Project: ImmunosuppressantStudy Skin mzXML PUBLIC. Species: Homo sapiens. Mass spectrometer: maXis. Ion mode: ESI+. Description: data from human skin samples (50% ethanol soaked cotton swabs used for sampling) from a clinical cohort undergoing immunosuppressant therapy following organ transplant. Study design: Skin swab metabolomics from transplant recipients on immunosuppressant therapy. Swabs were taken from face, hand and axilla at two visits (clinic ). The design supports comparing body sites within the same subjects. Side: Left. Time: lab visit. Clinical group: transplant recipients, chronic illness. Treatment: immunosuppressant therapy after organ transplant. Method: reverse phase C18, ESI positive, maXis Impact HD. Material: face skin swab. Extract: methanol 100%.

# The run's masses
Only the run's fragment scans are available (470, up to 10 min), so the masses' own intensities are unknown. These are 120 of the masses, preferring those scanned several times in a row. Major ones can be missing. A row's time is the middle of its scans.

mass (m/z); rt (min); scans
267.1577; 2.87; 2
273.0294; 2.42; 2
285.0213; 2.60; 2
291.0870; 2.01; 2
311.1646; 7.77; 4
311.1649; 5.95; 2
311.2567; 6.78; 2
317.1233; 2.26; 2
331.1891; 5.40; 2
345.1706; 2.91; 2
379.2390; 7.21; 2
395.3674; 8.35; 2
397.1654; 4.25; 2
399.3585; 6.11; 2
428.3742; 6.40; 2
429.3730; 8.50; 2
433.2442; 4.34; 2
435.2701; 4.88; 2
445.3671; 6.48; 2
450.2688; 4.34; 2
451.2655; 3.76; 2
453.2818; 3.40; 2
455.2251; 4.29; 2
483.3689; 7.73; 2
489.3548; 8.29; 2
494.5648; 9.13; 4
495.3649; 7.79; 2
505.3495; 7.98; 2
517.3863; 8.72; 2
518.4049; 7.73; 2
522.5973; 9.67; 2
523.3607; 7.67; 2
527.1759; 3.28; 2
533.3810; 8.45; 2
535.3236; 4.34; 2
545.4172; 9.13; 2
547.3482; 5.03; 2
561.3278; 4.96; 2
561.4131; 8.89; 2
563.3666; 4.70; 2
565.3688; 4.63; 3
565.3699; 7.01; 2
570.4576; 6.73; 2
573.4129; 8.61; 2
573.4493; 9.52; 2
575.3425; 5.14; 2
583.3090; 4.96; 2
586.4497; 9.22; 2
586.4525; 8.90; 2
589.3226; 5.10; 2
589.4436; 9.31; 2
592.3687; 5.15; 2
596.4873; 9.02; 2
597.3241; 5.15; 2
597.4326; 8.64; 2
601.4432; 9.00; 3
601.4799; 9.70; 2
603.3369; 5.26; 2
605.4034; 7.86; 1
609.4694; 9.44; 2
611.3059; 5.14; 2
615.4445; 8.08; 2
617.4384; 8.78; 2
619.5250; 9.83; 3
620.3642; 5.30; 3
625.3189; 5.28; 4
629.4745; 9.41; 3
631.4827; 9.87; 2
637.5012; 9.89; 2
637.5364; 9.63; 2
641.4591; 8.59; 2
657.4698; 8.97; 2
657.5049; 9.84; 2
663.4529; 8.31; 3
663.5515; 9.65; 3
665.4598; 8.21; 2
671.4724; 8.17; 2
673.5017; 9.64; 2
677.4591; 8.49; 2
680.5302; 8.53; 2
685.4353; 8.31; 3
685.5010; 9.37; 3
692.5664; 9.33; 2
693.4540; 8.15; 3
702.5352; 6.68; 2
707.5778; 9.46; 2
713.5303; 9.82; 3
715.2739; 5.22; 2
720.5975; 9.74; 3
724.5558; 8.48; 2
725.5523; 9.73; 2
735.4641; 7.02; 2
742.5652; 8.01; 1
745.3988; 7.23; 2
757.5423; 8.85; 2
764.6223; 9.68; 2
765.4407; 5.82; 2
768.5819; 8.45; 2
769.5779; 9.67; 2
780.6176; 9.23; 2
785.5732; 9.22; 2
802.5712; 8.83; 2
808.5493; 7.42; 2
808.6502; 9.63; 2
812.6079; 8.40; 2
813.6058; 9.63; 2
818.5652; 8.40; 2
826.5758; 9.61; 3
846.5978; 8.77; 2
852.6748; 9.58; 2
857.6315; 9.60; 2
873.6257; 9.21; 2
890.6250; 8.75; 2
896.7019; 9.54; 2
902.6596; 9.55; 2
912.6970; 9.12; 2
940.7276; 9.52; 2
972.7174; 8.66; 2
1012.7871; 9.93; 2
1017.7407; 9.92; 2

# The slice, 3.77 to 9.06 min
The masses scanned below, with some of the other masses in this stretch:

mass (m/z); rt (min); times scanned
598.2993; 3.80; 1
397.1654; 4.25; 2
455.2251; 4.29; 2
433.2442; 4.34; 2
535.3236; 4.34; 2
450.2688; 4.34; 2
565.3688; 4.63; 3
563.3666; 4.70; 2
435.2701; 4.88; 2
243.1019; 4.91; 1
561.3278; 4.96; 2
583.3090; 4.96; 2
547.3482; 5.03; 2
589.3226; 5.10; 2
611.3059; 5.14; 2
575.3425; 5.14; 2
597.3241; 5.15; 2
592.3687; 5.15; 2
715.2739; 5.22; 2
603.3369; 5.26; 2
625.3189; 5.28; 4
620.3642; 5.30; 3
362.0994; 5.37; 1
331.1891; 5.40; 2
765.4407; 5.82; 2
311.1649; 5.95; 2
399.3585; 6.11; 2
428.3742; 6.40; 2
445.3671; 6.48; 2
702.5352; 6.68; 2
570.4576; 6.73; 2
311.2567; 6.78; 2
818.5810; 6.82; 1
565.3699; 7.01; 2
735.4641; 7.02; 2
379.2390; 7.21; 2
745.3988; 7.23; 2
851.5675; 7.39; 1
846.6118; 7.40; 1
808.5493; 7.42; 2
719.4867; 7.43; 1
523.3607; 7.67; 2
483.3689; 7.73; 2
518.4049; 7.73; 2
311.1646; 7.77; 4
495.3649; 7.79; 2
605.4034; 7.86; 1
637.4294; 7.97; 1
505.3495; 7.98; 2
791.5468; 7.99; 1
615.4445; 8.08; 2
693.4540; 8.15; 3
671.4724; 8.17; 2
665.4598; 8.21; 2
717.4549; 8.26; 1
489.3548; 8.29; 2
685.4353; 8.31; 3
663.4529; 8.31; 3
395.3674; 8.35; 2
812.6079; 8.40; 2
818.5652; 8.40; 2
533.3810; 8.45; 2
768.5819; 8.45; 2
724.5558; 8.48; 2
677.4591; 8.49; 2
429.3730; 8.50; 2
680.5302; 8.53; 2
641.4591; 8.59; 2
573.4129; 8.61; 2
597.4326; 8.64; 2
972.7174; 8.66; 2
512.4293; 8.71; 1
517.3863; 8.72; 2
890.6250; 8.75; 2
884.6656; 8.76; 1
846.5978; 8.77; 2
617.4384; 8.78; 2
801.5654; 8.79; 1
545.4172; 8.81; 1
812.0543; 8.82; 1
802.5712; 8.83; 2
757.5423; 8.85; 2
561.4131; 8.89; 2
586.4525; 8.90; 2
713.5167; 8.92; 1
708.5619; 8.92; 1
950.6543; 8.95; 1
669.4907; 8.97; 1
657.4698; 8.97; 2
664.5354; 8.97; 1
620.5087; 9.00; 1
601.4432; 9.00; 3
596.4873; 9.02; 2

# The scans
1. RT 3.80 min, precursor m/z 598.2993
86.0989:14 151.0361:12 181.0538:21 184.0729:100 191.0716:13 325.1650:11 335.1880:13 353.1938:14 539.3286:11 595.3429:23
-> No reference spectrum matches. No formula scored well.

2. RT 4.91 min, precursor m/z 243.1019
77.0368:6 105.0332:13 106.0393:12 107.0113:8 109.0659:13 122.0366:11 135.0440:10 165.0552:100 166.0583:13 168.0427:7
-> Likely formula C15H14O3 ([M+H]+, ion C15H15O3+). A better scan would help confirm this.
Peak assignments: 105.0332 C7H5O+ | 109.0659 C7H9O+ | 122.0366 C7H6O2+• | 135.0440 C8H7O2+ | 165.0552 C9H9O3+ (loss of C6H6)

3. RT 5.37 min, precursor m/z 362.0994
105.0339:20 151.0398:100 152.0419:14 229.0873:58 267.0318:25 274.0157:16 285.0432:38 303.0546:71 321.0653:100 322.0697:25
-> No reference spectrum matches. No formula scored well.

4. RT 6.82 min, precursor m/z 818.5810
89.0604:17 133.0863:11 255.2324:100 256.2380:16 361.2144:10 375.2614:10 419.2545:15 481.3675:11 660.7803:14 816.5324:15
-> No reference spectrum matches. No formula scored well. Low-mass fragments fit 133.0863 C6H13O3+, 89.0604 C4H9O2+.

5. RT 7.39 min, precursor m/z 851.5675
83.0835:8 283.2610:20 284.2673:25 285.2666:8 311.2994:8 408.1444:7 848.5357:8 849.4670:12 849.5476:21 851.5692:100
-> Best ion formula, uncertain: C42H84NaO15+. This ion alone may not settle the call.

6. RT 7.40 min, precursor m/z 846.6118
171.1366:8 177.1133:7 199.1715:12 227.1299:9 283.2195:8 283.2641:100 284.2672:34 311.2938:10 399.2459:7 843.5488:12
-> Tentatively CCCCCCCCCCCCCCCC(=O)OCCOCCOCCOCCOCCOCCOCCOCCOCCOCCOCCOCCOCCO or a related isomer (C42H84O15, [M+NH4]+). A better scan would help confirm this.
Peak assignments: 177.1133 C8H17O4+ | 283.2641 C18H35O2+ | 311.2938 C20H39O2+

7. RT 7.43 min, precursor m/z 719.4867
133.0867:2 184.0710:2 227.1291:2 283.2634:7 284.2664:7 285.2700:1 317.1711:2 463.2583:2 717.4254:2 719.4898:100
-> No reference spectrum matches. No formula scored well. Low-mass fragments fit 133.0867 C6H13O3+.

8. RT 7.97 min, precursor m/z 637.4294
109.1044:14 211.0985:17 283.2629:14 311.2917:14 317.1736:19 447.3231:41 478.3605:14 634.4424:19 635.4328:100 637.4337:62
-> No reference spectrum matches. No formula scored well.

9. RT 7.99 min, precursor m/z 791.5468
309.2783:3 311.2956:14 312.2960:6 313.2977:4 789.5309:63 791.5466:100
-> Best ion formula, uncertain: C40H80NaO13+. This ion alone may not settle the call.

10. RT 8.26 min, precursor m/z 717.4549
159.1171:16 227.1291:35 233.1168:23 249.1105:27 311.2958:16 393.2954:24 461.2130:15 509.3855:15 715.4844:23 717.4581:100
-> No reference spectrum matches. No formula scored well. Low-mass fragments fit 159.1171 C12H15+.

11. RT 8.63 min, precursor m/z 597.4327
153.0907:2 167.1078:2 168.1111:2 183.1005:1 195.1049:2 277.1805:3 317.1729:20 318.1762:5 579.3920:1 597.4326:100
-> Likely formula C32H62O8 ([M+Na]+, ion C32H62NaO8+). This ion alone may not settle the call.
Peak assignments: 153.0907 C9H13O2+ | 183.1005 C10H15O3+ | 277.1805 C17H25O3+ | 597.4326 C32H62NaO8+ (precursor)

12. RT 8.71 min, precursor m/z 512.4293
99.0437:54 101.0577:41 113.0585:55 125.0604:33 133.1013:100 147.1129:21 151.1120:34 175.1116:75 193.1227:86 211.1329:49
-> Likely formula C30H54O5 ([M+NH4]+, ion C30H58NO5+).
Peak assignments: 99.0437 C5H7O2+ | 125.0604 C7H9O2+ | 133.1013 C10H13+ | 151.1120 C10H15O+ | 175.1116 C12H15O+ | 193.1227 C12H17O2+ | 211.1329 C12H19O3+

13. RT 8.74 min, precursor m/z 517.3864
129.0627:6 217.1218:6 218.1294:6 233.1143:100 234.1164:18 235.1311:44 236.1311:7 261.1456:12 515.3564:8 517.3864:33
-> Appears at about the same time as scan 12, and the two masses fit one molecule, C30H54O5, as [M+NH4]+ there and [M+Na]+ here. So this ion is probably C30H54NaO5+.
Peak assignments: 217.1218 C14H17O2+ | 233.1143 C12H18NaO3+ | 235.1311 C12H20NaO3+ | 261.1456 C14H22NaO3+ | 517.3864 C30H54NaO5+ (precursor)

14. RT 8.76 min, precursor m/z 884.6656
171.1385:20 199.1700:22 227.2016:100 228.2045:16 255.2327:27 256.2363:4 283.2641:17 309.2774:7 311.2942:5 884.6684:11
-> Likely formula C46H90O14 ([M+NH4]+, ion C46H94NO14+).
Peak assignments: 171.1385 C10H19O2+ | 199.1700 C12H23O2+ | 227.2016 C14H27O2+ | 255.2327 C16H31O2+ | 283.2641 C18H35O2+ | 309.2774 C20H37O2+ | 311.2942 C20H39O2+ | 884.6684 C46H94NO14+ (precursor)

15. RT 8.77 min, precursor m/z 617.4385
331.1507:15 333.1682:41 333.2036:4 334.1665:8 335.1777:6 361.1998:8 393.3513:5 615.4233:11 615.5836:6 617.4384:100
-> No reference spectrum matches. No formula scored well.

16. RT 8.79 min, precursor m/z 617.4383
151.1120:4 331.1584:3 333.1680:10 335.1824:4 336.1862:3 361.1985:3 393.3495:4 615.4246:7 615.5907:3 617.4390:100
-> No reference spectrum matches. No formula scored well.

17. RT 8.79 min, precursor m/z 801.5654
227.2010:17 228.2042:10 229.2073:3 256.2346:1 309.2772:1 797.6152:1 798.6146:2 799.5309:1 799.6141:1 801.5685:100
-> Tentatively CCCCCCCCCCCC(=O)OCCOCCOCCOCCOCCOCCOCCOCCOCCOC(=O)CCCCCCCCCCC or a related isomer (C42H82O12, [M+Na]+).
Peak assignments: 227.2010 C14H27O2+ | 801.5685 C42H82NaO12+ (precursor)

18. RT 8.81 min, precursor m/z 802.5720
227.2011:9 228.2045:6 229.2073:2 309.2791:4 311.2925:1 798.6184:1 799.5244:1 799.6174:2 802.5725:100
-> Best ion formula, uncertain: C42H82NaO12+. The selected precursor is its M+1 isotope peak.

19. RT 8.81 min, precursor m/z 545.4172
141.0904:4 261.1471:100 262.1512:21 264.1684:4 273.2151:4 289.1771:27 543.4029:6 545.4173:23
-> Best ion formula, uncertain: C32H58NaO5+. A better scan would help confirm this.
Peak assignments: 141.0904 C8H13O2+ | 289.1771 C16H26NaO3+ | 545.4173 C32H58NaO5+ (precursor)

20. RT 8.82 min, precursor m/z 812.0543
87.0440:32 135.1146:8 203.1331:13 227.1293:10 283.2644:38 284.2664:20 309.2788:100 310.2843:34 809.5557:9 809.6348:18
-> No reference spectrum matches. No formula scored well. Low-mass fragments fit 87.0440 C4H7O2+.

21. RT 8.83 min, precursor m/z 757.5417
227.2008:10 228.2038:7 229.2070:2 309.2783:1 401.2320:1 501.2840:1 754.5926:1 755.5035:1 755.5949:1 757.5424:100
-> Tentatively CCCCCCCCCCCC(=O)OCCOCCOCCOCCOCCOCCOCCOCCOC(=O)CCCCCCCCCCC or a related isomer (C40H78O11, [M+Na]+). This ion alone may not settle the call.
Peak assignments: 227.2008 C14H27O2+ | 757.5424 C40H78NaO11+ (precursor)

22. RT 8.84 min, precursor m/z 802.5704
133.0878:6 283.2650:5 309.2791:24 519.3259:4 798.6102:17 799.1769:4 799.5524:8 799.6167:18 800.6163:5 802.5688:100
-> Best ion formula, uncertain: C42H82NaO12+. The selected precursor is its M+1 isotope peak.

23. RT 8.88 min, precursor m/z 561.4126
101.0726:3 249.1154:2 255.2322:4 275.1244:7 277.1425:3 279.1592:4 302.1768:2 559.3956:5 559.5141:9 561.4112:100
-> Best ion formula, uncertain: C32H58NaO6+. This ion alone may not settle the call.

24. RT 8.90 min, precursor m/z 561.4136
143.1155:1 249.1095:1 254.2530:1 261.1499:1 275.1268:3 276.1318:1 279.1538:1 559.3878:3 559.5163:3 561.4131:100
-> Best ion formula, uncertain: C32H58NaO6+. This ion alone may not settle the call.

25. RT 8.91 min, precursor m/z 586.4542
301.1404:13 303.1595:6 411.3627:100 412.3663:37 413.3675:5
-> Best ion formula, uncertain: C37H61O5+. The selected precursor is its M+1 isotope peak.

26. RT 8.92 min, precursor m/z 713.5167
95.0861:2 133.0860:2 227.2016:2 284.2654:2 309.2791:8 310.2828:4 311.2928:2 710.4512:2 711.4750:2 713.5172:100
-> Best ion formula, uncertain: C38H74NaO10+. This ion alone may not settle the call.

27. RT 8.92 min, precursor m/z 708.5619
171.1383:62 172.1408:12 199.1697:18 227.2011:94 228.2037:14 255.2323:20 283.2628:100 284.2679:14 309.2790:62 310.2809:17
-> Best ion formula, uncertain: C38H78NO10+.
Chance of each structure for C38H74O10 [M+NH4]+: 0.06 CCCCCCCCCCCC(=O)OCCOCCOCCOCCOCCOCCOCCOC(=O)CCCCCCCCCCC | 0.06 CCCCCCCCCCCCCCCC(=O)OCCOCCOCCOCCOCCOCCOCCOC(=O)CCCCCCC | 0.88 not listed
Peak assignments: 171.1383 C10H19O2+ | 199.1697 C12H23O2+ | 227.2011 C14H27O2+ | 255.2323 C16H31O2+ | 283.2628 C18H35O2+ | 309.2790 C20H37O2+

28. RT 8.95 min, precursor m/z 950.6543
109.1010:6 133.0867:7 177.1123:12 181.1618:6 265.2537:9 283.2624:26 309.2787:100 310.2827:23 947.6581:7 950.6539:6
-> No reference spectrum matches. No formula scored well. Low-mass fragments fit 133.0867 C6H13O3+, 109.1010 C8H13+.

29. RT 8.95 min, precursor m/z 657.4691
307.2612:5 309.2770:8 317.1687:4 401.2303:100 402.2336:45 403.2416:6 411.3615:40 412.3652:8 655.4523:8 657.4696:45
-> Likely formula C38H66O7 ([M+Na]+, ion C38H66NaO7+). A better scan would help confirm this.
Peak assignments: 307.2612 C18H36NaO2+ | 401.2303 C22H34NaO5+ | 657.4696 C38H66NaO7+ (precursor)

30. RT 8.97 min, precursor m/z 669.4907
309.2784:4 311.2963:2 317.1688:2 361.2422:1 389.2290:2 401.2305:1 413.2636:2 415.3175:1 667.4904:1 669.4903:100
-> Best ion formula, uncertain: C36H70NaO9+. This ion alone may not settle the call.

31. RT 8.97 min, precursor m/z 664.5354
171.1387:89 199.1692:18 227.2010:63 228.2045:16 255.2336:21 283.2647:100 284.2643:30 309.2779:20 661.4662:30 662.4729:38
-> Best ion formula, uncertain: C36H74NO9+.
Chance of each structure for C36H70O9 [M+NH4]+: 0.10 CCCCCCCCCCCCCCCC(=O)OCCOCCOCCOCCOCCOCCOC(=O)C(CC)CCCC | 0.06 CCCCCCCCCCCCCCCC(=O)OCCOCCOCCOCCOCCOCCOC(=O)CCCCCCC | 0.84 not listed
Peak assignments: 171.1387 C10H19O2+ | 199.1692 C12H23O2+ | 227.2010 C14H27O2+ | 255.2336 C16H31O2+ | 283.2647 C18H35O2+ | 309.2779 C20H37O2+

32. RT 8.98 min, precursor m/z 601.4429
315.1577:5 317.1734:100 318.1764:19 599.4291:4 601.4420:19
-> Best ion formula, uncertain: C37H61O6+. A better scan would help confirm this.
Peak assignments: 315.1577 C19H23O4+ | 317.1734 C19H25O4+ | 601.4420 C37H61O6+ (precursor)

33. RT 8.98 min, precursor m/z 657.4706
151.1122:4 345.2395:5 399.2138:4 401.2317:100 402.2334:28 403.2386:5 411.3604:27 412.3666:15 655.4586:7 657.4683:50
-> Likely formula C38H66O7 ([M+Na]+, ion C38H66NaO7+). A better scan would help confirm this.
Peak assignments: 151.1122 C10H15O+ | 345.2395 C20H34NaO3+ | 399.2138 C22H32NaO5+ | 401.2317 C22H34NaO5+ | 657.4683 C38H66NaO7+ (precursor)

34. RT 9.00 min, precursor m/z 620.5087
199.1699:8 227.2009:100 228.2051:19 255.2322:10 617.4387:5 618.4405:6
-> Best ion formula, uncertain: C34H70NO8+. A better scan would help confirm this.
Peak assignments: 199.1699 C12H23O2+ | 227.2009 C14H27O2+ | 255.2322 C16H31O2+

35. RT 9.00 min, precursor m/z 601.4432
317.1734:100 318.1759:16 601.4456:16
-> Best ion formula, uncertain: C37H61O6+. A better scan would help confirm this.
Peak assignments: 317.1734 C19H25O4+ | 601.4456 C37H61O6+ (precursor)

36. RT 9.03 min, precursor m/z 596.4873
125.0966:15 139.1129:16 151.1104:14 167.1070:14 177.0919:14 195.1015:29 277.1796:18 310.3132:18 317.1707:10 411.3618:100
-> The ion is C35H66NO6+. A better scan would help confirm this.

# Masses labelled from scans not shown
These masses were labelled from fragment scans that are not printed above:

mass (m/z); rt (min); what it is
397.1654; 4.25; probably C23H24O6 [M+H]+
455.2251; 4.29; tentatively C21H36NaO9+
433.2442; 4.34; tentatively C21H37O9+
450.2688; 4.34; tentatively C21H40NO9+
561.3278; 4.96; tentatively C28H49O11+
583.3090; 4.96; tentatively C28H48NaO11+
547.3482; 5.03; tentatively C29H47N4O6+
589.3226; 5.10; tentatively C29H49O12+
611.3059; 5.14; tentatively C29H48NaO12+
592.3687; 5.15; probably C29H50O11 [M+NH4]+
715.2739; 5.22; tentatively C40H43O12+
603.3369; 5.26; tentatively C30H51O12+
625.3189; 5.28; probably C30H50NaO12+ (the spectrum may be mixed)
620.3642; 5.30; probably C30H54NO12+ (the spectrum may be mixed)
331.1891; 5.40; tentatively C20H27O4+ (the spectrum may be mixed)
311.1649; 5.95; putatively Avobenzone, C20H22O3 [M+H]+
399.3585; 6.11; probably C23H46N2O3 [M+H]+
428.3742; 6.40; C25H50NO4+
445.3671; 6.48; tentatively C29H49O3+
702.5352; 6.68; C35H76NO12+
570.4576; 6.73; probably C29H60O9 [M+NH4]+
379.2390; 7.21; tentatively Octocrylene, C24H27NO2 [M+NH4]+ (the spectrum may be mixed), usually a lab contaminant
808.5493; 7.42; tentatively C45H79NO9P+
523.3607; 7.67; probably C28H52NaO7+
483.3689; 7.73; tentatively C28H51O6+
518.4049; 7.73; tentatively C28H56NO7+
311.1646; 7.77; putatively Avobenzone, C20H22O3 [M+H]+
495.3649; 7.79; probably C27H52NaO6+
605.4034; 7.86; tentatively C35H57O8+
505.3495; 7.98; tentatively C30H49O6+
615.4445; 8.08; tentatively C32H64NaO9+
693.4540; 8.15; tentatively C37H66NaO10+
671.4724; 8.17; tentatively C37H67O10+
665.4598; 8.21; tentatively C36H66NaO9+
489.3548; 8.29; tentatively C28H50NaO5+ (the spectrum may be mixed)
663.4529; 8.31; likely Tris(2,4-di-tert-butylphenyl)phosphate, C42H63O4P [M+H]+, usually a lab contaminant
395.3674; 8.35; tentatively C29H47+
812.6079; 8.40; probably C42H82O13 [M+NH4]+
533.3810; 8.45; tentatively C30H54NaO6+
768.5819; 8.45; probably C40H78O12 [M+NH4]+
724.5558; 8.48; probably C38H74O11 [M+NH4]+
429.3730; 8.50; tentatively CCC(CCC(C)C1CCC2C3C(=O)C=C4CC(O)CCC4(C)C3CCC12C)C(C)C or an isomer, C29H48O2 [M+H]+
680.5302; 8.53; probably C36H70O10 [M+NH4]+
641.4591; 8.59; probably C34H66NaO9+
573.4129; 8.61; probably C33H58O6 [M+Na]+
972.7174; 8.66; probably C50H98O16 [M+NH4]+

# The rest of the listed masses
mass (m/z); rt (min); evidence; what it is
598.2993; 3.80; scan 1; unlabelled
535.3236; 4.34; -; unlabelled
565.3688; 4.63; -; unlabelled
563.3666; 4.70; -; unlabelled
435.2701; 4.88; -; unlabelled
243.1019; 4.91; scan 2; probably C15H14O3 [M+H]+
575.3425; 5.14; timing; probably [M+H]+ of the molecule that gives 592.3687 (C29H50O11)
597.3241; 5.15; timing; probably [M+Na]+ of the molecule that gives 592.3687 (C29H50O11)
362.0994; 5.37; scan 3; unlabelled
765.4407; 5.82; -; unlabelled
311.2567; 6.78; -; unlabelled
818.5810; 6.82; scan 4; unlabelled
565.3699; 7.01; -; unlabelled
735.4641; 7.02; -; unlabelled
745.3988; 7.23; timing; probably [2M+Na]+ of the molecule that gives 379.2390 (tentatively Octocrylene), usually a lab contaminant
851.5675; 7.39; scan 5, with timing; probably [M+Na]+ of the molecule that gives 846.6118 (C42H84O15), usually a lab contaminant
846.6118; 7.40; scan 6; tentatively CCCCCCCCCCCCCCCC(=O)OCCOCCOCCOCCOCCOCCOCCOCCOCCOCCOCCOCCOCCO or an isomer, C42H84O15 [M+NH4]+, usually a lab contaminant
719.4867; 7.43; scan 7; unlabelled
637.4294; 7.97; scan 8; unlabelled
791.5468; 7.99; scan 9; tentatively C40H80NaO13+
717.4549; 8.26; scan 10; unlabelled
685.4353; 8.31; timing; probably [M+Na]+ of the molecule that gives 663.4529 (likely Tris(2,4-di-tert-butylphenyl)phosphate), usually a lab contaminant
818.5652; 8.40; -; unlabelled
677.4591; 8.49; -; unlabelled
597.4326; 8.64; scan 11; probably C32H62O8 [M+Na]+
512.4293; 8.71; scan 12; probably C30H54O5 [M+NH4]+
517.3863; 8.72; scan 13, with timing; probably [M+Na]+ of the molecule that gives 512.4293 (C30H54O5)
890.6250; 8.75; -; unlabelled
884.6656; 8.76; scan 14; probably C46H90O14 [M+NH4]+
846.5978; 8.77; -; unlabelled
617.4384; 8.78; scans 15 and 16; unlabelled
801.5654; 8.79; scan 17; tentatively CCCCCCCCCCCC(=O)OCCOCCOCCOCCOCCOCCOCCOCCOCCOC(=O)CCCCCCCCCCC or an isomer, C42H82O12 [M+Na]+, usually a lab contaminant
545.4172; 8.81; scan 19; tentatively C32H58NaO5+
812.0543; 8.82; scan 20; unlabelled
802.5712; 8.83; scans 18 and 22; perhaps an isotope peak of C42H82NaO12+
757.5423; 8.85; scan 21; tentatively CCCCCCCCCCCC(=O)OCCOCCOCCOCCOCCOCCOCCOCCOC(=O)CCCCCCCCCCC or an isomer, C40H78O11 [M+Na]+, usually a lab contaminant
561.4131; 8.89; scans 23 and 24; tentatively C32H58NaO6+
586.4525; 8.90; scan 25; perhaps an isotope peak of C37H61O5+
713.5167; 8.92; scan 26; tentatively C38H74NaO10+
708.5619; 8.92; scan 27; tentatively C38H78NO10+
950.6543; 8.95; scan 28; unlabelled
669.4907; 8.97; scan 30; tentatively C36H70NaO9+
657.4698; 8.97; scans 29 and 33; probably C38H66O7 [M+Na]+
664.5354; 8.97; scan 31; tentatively C36H74NO9+
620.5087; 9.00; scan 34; tentatively C34H70NO8+
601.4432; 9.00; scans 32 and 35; tentatively C37H61O6+
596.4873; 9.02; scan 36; probably C35H66NO6+

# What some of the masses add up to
- At 5.15 min, 3 masses probably come from one molecule, C29H50O11: 592.3687 [M+NH4]+, 575.3425 [M+H]+ and 597.3241 [M+Na]+.
- At 7.21 min, 2 masses probably come from one molecule, tentatively Octocrylene (C24H27NO2), usually a lab contaminant: 379.2390 [M+NH4]+ and 745.3988 [2M+Na]+.
- At 7.40 min, 2 masses probably come from one molecule, tentatively CCCCCCCCCCCCCCCC(=O)OCCOCCOCCOCCOCCOCCOCCOCCOCCOCCOCCOCCOCCO or an isomer (C42H84O15), usually a lab contaminant: 846.6118 [M+NH4]+ and 851.5675 [M+Na]+.
- At 8.31 min, 2 masses probably come from one molecule, likely Tris(2,4-di-tert-butylphenyl)phosphate (C42H63O4P), usually a lab contaminant: 663.4529 [M+H]+ and 685.4353 [M+Na]+.
- At 8.71 min, 2 masses probably come from one molecule, C30H54O5: 512.4293 [M+NH4]+ and 517.3863 [M+Na]+.